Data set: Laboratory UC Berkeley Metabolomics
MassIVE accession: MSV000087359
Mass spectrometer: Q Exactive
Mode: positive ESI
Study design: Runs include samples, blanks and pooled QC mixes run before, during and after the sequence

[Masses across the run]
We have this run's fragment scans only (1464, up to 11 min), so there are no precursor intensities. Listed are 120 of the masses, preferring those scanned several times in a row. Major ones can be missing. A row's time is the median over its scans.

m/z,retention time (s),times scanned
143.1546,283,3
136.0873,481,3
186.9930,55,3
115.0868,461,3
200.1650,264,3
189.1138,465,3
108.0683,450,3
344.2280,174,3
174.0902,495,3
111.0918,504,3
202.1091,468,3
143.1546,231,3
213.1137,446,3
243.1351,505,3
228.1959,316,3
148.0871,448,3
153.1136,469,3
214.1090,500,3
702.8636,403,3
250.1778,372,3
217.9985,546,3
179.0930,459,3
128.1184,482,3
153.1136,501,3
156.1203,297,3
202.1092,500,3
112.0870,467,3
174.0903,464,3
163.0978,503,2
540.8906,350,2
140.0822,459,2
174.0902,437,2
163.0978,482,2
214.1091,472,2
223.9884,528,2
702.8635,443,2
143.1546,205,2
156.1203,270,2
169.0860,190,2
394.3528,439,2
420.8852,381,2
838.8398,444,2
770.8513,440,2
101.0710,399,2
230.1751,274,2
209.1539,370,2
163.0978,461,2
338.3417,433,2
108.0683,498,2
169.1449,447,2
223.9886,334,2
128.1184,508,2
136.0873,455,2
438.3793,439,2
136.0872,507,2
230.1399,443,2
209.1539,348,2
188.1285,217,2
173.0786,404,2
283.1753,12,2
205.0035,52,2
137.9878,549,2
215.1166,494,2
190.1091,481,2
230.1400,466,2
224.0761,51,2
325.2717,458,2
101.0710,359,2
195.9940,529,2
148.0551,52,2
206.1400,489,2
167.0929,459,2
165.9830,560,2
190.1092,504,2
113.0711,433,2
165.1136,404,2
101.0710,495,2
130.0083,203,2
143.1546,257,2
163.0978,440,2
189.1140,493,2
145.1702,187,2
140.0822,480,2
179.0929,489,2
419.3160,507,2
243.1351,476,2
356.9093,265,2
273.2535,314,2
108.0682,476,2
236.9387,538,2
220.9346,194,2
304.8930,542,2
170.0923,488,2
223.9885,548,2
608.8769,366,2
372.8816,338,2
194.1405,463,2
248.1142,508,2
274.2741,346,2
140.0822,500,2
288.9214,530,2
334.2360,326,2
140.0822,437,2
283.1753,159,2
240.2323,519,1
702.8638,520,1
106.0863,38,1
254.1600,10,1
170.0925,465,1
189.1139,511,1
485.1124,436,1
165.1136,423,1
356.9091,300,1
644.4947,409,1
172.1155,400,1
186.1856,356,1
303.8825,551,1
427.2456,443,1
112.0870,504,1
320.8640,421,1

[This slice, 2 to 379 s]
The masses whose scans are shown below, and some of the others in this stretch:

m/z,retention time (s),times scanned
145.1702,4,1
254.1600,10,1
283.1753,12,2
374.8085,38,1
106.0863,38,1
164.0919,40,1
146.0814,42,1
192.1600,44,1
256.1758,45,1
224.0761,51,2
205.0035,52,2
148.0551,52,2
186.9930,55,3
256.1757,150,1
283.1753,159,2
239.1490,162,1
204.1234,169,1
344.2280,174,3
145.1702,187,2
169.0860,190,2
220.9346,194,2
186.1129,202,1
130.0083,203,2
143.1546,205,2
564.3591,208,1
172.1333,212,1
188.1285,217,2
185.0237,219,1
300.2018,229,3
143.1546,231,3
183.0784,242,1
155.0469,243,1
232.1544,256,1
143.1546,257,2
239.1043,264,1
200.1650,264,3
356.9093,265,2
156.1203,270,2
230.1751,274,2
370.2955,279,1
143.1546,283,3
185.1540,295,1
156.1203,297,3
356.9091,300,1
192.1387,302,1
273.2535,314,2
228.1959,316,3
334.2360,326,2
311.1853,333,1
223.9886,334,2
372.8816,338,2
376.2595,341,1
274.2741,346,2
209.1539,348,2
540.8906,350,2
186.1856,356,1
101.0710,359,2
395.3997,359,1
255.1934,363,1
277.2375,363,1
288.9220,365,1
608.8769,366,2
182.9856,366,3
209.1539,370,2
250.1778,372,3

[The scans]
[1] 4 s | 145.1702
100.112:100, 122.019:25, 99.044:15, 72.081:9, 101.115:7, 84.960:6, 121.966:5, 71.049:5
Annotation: Ion C8H21N2+, likely [M+H]+ of C8H20N2; structure open. Class: Organonitrogen compounds.
Peak assignments:
  100.112 = C6H14N+ (C2H7N lost)
  72.081 = C4H10N+ (C4H11N lost)

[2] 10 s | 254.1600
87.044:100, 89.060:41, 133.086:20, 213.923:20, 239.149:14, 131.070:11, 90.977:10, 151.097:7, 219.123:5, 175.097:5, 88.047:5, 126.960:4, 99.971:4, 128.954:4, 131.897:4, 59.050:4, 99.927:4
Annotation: Ion C10H24NO6+, likely [M+NH4]+ of C10H20O6; structure open.
Peak assignments:
  219.123 = C10H19O5+ (H2O + NH3 lost)
  175.097 = C8H15O4+
  151.097 = C6H15O4+
  133.086 = C6H13O3+
  131.070 = C6H11O3+
  89.060 = C4H9O2+
  87.044 = C4H7O2+
  59.050 = C3H7O+

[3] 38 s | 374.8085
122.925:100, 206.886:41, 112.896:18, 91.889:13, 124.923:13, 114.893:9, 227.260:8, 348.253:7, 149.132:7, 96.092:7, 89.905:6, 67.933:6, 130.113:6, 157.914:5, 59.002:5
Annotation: Likely inorganic or metal-containing ion.

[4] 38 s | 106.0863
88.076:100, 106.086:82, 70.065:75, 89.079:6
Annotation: Neutral formula C4H11NO2 ([M+H]+); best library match Diethanolamine, SMILES OCCNCCO. A positional isomer or stereoisomer could give the same spectrum.
Peak assignments:
  106.086 = C4H12NO2+ (precursor)
  88.076 = C4H10NO+ (H2O lost)
  70.065 = C4H8N+ (2 H2O lost)

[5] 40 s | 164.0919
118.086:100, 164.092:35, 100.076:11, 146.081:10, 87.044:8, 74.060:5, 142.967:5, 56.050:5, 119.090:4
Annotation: Formula C6H13NO4, ion [M+H]+. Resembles Bicine (O=C(O)CN(CCO)CCO) but not peak for peak; possibly an isomer. Class: Organic acids and derivatives / Carboxylic acids and derivatives.
Peak assignments:
  164.092 = C6H14NO4+ (precursor)
  146.081 = C6H12NO3+ (H2O lost)
  118.086 = C5H12NO2+ (CH2O2 lost)
  100.076 = C5H10NO+ (CH2O2 + H2O lost)
  74.060 = C3H8NO+ (C3H6O3 lost)
  56.050 = C3H6N+

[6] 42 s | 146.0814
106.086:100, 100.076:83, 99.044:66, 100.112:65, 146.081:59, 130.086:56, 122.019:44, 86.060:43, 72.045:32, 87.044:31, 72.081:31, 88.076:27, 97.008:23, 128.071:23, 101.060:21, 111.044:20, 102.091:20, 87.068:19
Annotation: Ion C6H12NO3+, likely [M+H]+ of C6H11NO3; structure open.
Peak assignments:
  146.081 = C6H12NO3+ (precursor)
  128.071 = C6H10NO2+ (H2O lost)
  111.044 = C6H7O2+ (H2O + NH3 lost)
  102.091 = C5H12NO+ (CO2 lost)
  101.060 = C5H9O2+ (CH3NO lost)
  100.076 = C5H10NO+ (CH2O2 lost)
  99.044 = C5H7O2+ (CH5NO lost)
  88.076 = C4H10NO+ (C2H2O2 lost)
  87.044 = C4H7O2+ (C2H5NO lost)
  86.060 = C4H8NO+ (C2H4O2 lost)
  72.081 = C4H10N+ (C2H2O3 lost)
  72.045 = C3H6NO+ (C3H6O2 lost)

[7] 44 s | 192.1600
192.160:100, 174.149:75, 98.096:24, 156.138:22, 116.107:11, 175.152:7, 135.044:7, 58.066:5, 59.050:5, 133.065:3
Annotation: Neutral formula C9H21NO3 ([M+H]+); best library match Triisopropanolamine, SMILES CC(O)CN(CC(C)O)CC(C)O. A positional isomer or stereoisomer could give the same spectrum.
Peak assignments:
  192.160 = C9H22NO3+ (precursor)
  174.149 = C9H20NO2+ (H2O lost)
  156.138 = C9H18NO+ (2 H2O lost)
  116.107 = C6H14NO+ (C3H8O2 lost)
  98.096 = C6H12N+
  59.050 = C3H7O+

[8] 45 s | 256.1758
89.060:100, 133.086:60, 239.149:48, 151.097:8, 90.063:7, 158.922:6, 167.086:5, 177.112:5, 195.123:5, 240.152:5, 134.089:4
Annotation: Best structure, with high confidence: pentaethylene glycol, OCCOCCOCCOCCOCCO (C10H22O6, [M+NH4]+). Class: Organooxygen compounds.
Peak assignments:
  239.149 = C10H23O6+ (NH3 lost)
  195.123 = C8H19O5+ (*OCCOCCOCCOCCO)
  177.112 = C8H17O4+ (*CCOCCOCCOCCO)
  151.097 = C6H15O4+ (*OCCOCCOCCO)
  133.086 = C6H13O3+ (*CCOCCOCCO)
  89.060 = C4H9O2+ (*CCOCCO)
Ranked candidates for C10H22O6 [M+NH4]+:
  pentaethylene glycol, OCCOCCOCCOCCOCCO (0.90)
  other (0.10)

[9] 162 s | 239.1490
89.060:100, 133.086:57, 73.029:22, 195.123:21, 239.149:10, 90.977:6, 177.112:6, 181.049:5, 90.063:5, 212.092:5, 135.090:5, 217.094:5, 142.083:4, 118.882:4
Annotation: Ion formula C10H23O6+; adduct and structure open. Class: Organooxygen compounds. Possibly formed in the source.
Peak assignments:
  239.149 = C10H23O6+ (precursor)
  195.123 = C8H19O5+ (C2H4O lost)
  177.112 = C8H17O4+ (C2H6O2 lost)
  133.086 = C6H13O3+
  89.060 = C4H9O2+
  73.029 = C3H5O2+

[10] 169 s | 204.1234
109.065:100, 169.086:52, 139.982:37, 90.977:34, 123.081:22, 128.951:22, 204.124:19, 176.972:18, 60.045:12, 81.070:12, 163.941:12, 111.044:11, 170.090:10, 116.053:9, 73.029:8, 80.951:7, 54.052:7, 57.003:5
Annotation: Ion C9H18NO4+, likely [M+NH4]+ of C9H14O4; structure open.
Peak assignments:
  204.124 = C9H18NO4+ (precursor)
  169.086 = C9H13O3+ (H2O + NH3 lost)
  123.081 = C8H11O+
  111.044 = C6H7O2+
  109.065 = C7H9O+
  81.070 = C6H9+
  73.029 = C3H5O2+
Ranked candidates for C9H14O4 [M+NH4]+:
  1,1-Cyclopentanediacetic acid, O=C(O)CC1(CC(=O)O)CCCC1 (0.35)
  other (0.65)

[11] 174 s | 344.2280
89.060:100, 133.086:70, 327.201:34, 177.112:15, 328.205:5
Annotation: Best structure, with high confidence: heptaethylene glycol, OCCOCCOCCOCCOCCOCCOCCO (C14H30O8, [M+NH4]+). Class: Organooxygen compounds.
Peak assignments:
  327.201 = C14H31O8+ (NH3 lost)
  177.112 = C8H17O4+ (*CCOCCOCCOCCO)
  133.086 = C6H13O3+ (*CCOCCOCCO)
  89.060 = C4H9O2+ (*CCOCCO)
Ranked candidates for C14H30O8 [M+NH4]+:
  heptaethylene glycol, OCCOCCOCCOCCOCCOCCOCCO (0.96)
  other (0.04)

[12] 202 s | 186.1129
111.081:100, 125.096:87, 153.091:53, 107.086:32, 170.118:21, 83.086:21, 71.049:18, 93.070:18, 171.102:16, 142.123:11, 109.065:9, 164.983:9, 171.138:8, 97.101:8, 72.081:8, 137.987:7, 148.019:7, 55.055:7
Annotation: Ion formula C9H16NO3+; adduct and structure open.
Peak assignments:
  142.123 = C8H16NO+ (CO2 lost)
  125.096 = C8H13O+ (CH3NO2 lost)
  111.081 = C7H11O+ (C2H5NO2 lost)
  109.065 = C7H9O+ (C2H7NO2 lost)
  107.086 = C8H11+ (CH5NO3 lost)
  97.101 = C7H13+ (C2H3NO3 lost)
  93.070 = C7H9+ (C2H7NO3 lost)
  83.086 = C6H11+
  72.081 = C4H10N+
  71.049 = C4H7O+
  55.055 = C4H7+

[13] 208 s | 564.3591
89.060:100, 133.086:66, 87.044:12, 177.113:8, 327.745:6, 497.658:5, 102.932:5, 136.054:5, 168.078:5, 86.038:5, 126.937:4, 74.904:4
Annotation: Best structure, with high confidence: dodecaethylene glycol, OCCOCCOCCOCCOCCOCCOCCOCCOCCOCCOCCOCCO (C24H50O13, [M+NH4]+). Class: Organooxygen compounds.
Peak assignments:
  177.113 = C8H17O4+ (*CCOCCOCCOCCO)
  133.086 = C6H13O3+ (*CCOCCOCCO)
  89.060 = C4H9O2+ (*CCOCCO)
  87.044 = C4H7O2+
Ranked candidates for C24H50O13 [M+NH4]+:
  dodecaethylene glycol, OCCOCCOCCOCCOCCOCCOCCOCCOCCOCCOCCOCCO (0.95)
  other (0.05)

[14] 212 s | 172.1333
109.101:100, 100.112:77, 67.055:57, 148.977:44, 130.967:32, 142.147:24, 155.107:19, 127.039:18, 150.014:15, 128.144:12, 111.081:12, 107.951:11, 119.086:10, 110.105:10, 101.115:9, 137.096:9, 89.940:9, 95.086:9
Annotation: Ion formula C9H18NO2+; adduct and structure open.
Peak assignments:
  155.107 = C9H15O2+ (NH3 lost)
  137.096 = C9H13O+ (H2O + NH3 lost)
  119.086 = C9H11+ (2 H2O + NH3 lost)
  111.081 = C7H11O+ (C2H7NO lost)
  109.101 = C8H13+ (CH5NO2 lost)
  95.086 = C7H11+ (C2H7NO2 lost)
  67.055 = C5H7+

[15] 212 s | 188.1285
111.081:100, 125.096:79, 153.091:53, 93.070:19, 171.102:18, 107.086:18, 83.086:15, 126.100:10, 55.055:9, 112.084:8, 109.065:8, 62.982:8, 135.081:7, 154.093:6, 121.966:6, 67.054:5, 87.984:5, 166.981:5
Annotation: Ion formula C9H18NO3+; adduct and structure open. Class: Lactones.
Peak assignments:
  171.102 = C9H15O3+ (NH3 lost)
  153.091 = C9H13O2+ (H2O + NH3 lost)
  135.081 = C9H11O+ (2 H2O + NH3 lost)
  125.096 = C8H13O+ (CH5NO2 lost)
  111.081 = C7H11O+ (C2H7NO2 lost)
  109.065 = C7H9O+
  107.086 = C8H11+
  93.070 = C7H9+
  83.086 = C6H11+
  67.054 = C5H7+
  55.055 = C4H7+

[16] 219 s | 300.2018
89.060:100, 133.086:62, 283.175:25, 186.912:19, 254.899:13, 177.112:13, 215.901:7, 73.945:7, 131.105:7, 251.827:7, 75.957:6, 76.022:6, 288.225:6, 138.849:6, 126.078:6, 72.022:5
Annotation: Best structure, with high confidence: Hexaethylene glycol, OCCOCCOCCOCCOCCOCCO (C12H26O7, [M+NH4]+). Class: Organooxygen compounds.
Peak assignments:
  283.175 = C12H27O7+ (NH3 lost)
  133.086 = C6H13O3+ (*CCOCCOCCO)
  89.060 = C4H9O2+ (*CCOCCO)
Ranked candidates for C12H26O7 [M+NH4]+:
  Hexaethylene glycol, OCCOCCOCCOCCOCCOCCO (0.93)
  other (0.07)

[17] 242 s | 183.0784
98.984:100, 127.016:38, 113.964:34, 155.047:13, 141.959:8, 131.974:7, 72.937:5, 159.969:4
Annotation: Best structure, with high confidence: Triethyl phosphate, CCOP(=O)(OCC)OCC (C6H15O4P, [M+H]+).
Peak assignments:
  155.047 = C4H12O4P+ (C2H4 lost)
  127.016 = C2H8O4P+ (C4H8 lost)
  98.984 = H4O4P+ (C6H12 lost)
Ranked candidates for C6H15O4P [M+H]+:
  Triethyl phosphate, CCOP(=O)(OCC)OCC (0.97)
  other (0.03)

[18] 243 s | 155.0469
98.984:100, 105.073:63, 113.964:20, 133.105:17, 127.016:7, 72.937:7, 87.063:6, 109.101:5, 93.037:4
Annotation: Ion formula C4H12O4P+; adduct and structure open. Class: Organic phosphoric acids and derivatives. Possibly formed in the source.
Peak assignments:
  127.016 = C2H8O4P+ (C2H4 lost)
  98.984 = H4O4P+ (C4H8 lost)

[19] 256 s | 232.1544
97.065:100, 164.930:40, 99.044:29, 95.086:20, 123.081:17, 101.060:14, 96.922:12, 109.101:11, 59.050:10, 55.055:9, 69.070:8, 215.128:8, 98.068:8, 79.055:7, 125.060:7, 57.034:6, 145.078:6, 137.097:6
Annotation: Ion C11H22NO4+, likely [M+NH4]+ of C11H18O4; structure open.
Peak assignments:
  215.128 = C11H19O4+ (NH3 lost)
  137.097 = C9H13O+
  125.060 = C7H9O2+
  123.081 = C8H11O+
  109.101 = C8H13+
  101.060 = C5H9O2+
  99.044 = C5H7O2+
  97.065 = C6H9O+
  95.086 = C7H11+
  79.055 = C6H7+
  69.070 = C5H9+
  59.050 = C3H7O+
  57.034 = C3H5O+
  55.055 = C4H7+

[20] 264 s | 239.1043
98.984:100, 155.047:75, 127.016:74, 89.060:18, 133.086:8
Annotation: Ion C9H20O5P+, likely [M+H]+ of C9H19O5P; structure open. Class: Organic phosphoric acids and derivatives.
Peak assignments:
  155.047 = C4H12O4P+ (C5H8O lost)
  127.016 = C2H8O4P+
  98.984 = H4O4P+
  89.060 = C4H9O2+
Ranked candidates for C9H19O5P [M+H]+:
  CCOP(=O)(OCC)OCC=C(C)CO (in silico) (0.13)
  other (0.87)

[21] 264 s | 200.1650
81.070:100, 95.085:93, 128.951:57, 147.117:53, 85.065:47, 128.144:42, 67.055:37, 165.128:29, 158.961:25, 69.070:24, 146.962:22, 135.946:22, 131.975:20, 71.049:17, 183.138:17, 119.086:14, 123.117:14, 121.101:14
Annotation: Ion formula C11H22NO2+; adduct and structure open.
Peak assignments:
  183.138 = C11H19O2+ (NH3 lost)
  165.128 = C11H17O+ (H2O + NH3 lost)
  147.117 = C11H15+ (2 H2O + NH3 lost)
  123.117 = C9H15+ (C2H7NO2 lost)
  121.101 = C9H13+
  119.086 = C9H11+
  95.085 = C7H11+
  85.065 = C5H9O+
  81.070 = C6H9+
  71.049 = C4H7O+
  69.070 = C5H9+
  67.055 = C5H7+

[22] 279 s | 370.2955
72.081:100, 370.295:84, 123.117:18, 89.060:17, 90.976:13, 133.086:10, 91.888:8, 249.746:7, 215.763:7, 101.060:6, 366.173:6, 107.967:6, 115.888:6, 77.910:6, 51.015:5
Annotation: Ion formula C21H40NO4+; adduct and structure open. Class: Fatty Acyls.
Peak assignments:
  370.295 = C21H40NO4+ (precursor)
  123.117 = C9H15+
  101.060 = C5H9O2+
  72.081 = C4H10N+

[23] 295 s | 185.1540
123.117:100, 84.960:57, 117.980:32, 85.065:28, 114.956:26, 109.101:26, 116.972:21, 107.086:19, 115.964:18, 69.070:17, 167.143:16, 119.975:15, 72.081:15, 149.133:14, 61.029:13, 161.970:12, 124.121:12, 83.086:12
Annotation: Ion C11H21O2+, likely [M+H]+ of C11H20O2; structure open.
Peak assignments:
  167.143 = C11H19O+ (H2O lost)
  149.133 = C11H17+ (2 H2O lost)
  123.117 = C9H15+ (C2H6O2 lost)
  109.101 = C8H13+ (C3H8O2 lost)
  107.086 = C8H11+
  85.065 = C5H9O+
  83.086 = C6H11+
  69.070 = C5H9+
  61.029 = C2H5O2+

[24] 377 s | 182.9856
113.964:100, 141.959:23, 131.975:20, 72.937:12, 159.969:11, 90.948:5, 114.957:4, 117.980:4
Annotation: Likely inorganic or metal-containing ion.

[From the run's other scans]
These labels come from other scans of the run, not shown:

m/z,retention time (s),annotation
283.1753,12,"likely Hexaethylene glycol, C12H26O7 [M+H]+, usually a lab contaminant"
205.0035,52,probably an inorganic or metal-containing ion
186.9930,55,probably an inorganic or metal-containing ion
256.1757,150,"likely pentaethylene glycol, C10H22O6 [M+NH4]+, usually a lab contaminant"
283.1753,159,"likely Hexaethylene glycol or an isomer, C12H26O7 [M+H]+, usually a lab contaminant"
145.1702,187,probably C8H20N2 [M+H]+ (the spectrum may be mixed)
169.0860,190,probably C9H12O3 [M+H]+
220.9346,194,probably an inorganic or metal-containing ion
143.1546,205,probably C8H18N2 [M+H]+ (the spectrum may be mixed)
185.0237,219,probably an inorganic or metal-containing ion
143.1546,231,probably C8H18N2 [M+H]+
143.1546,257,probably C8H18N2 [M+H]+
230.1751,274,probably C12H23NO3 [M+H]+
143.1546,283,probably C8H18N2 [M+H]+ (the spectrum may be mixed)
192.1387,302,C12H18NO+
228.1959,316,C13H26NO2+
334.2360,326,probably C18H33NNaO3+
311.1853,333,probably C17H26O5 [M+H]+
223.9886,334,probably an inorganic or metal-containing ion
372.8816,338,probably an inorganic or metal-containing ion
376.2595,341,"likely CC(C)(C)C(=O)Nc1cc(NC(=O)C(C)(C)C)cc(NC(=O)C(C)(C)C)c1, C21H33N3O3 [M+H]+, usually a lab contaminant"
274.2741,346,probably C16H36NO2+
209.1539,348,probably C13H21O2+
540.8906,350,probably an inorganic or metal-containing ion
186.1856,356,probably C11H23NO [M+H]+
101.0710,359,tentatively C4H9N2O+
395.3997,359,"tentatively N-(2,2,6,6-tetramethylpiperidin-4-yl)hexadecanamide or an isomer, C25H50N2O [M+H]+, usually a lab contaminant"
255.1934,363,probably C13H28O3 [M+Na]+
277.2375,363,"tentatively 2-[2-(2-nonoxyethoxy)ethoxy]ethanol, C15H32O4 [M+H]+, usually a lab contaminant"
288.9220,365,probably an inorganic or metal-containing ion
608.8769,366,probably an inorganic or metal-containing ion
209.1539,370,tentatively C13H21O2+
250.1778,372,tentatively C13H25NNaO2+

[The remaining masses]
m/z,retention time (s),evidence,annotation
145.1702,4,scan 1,probably C8H20N2 [M+H]+
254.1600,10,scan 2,probably C10H20O6 [M+NH4]+
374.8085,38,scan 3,probably an inorganic or metal-containing ion
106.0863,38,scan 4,"putatively Diethanolamine, C4H11NO2 [M+H]+, usually a lab contaminant"
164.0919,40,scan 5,"tentatively Bicine or an isomer, C6H13NO4 [M+H]+, usually a lab contaminant"
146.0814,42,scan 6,probably C6H11NO3 [M+H]+
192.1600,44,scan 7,"putatively Triisopropanolamine, C9H21NO3 [M+H]+, usually a lab contaminant"
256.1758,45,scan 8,"pentaethylene glycol, C10H22O6 [M+NH4]+, usually a lab contaminant"
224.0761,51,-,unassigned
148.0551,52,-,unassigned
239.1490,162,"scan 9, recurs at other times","C10H23O6+ (perhaps background, or a peak's tail)"
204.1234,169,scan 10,probably C9H14O4 [M+NH4]+
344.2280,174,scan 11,"heptaethylene glycol, C14H30O8 [M+NH4]+, usually a lab contaminant"
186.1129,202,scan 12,C9H16NO3+
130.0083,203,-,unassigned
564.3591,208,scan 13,"dodecaethylene glycol, C24H50O13 [M+NH4]+, usually a lab contaminant"
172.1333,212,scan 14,C9H18NO2+
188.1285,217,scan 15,C9H18NO3+
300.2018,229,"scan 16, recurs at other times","Hexaethylene glycol, C12H26O7 [M+NH4]+, usually a lab contaminant (perhaps background, or a peak's tail)"
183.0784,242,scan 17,"Triethyl phosphate, C6H15O4P [M+H]+, usually a lab contaminant"
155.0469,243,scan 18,C4H12O4P+
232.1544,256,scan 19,probably C11H18O4 [M+NH4]+
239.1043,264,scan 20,probably C9H19O5P [M+H]+
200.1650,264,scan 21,C11H22NO2+
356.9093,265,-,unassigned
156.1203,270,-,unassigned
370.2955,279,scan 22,C21H40NO4+
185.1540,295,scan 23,probably C11H20O2 [M+H]+
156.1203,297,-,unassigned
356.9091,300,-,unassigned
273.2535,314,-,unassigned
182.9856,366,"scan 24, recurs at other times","probably an inorganic or metal-containing ion (perhaps background, or a peak's tail)"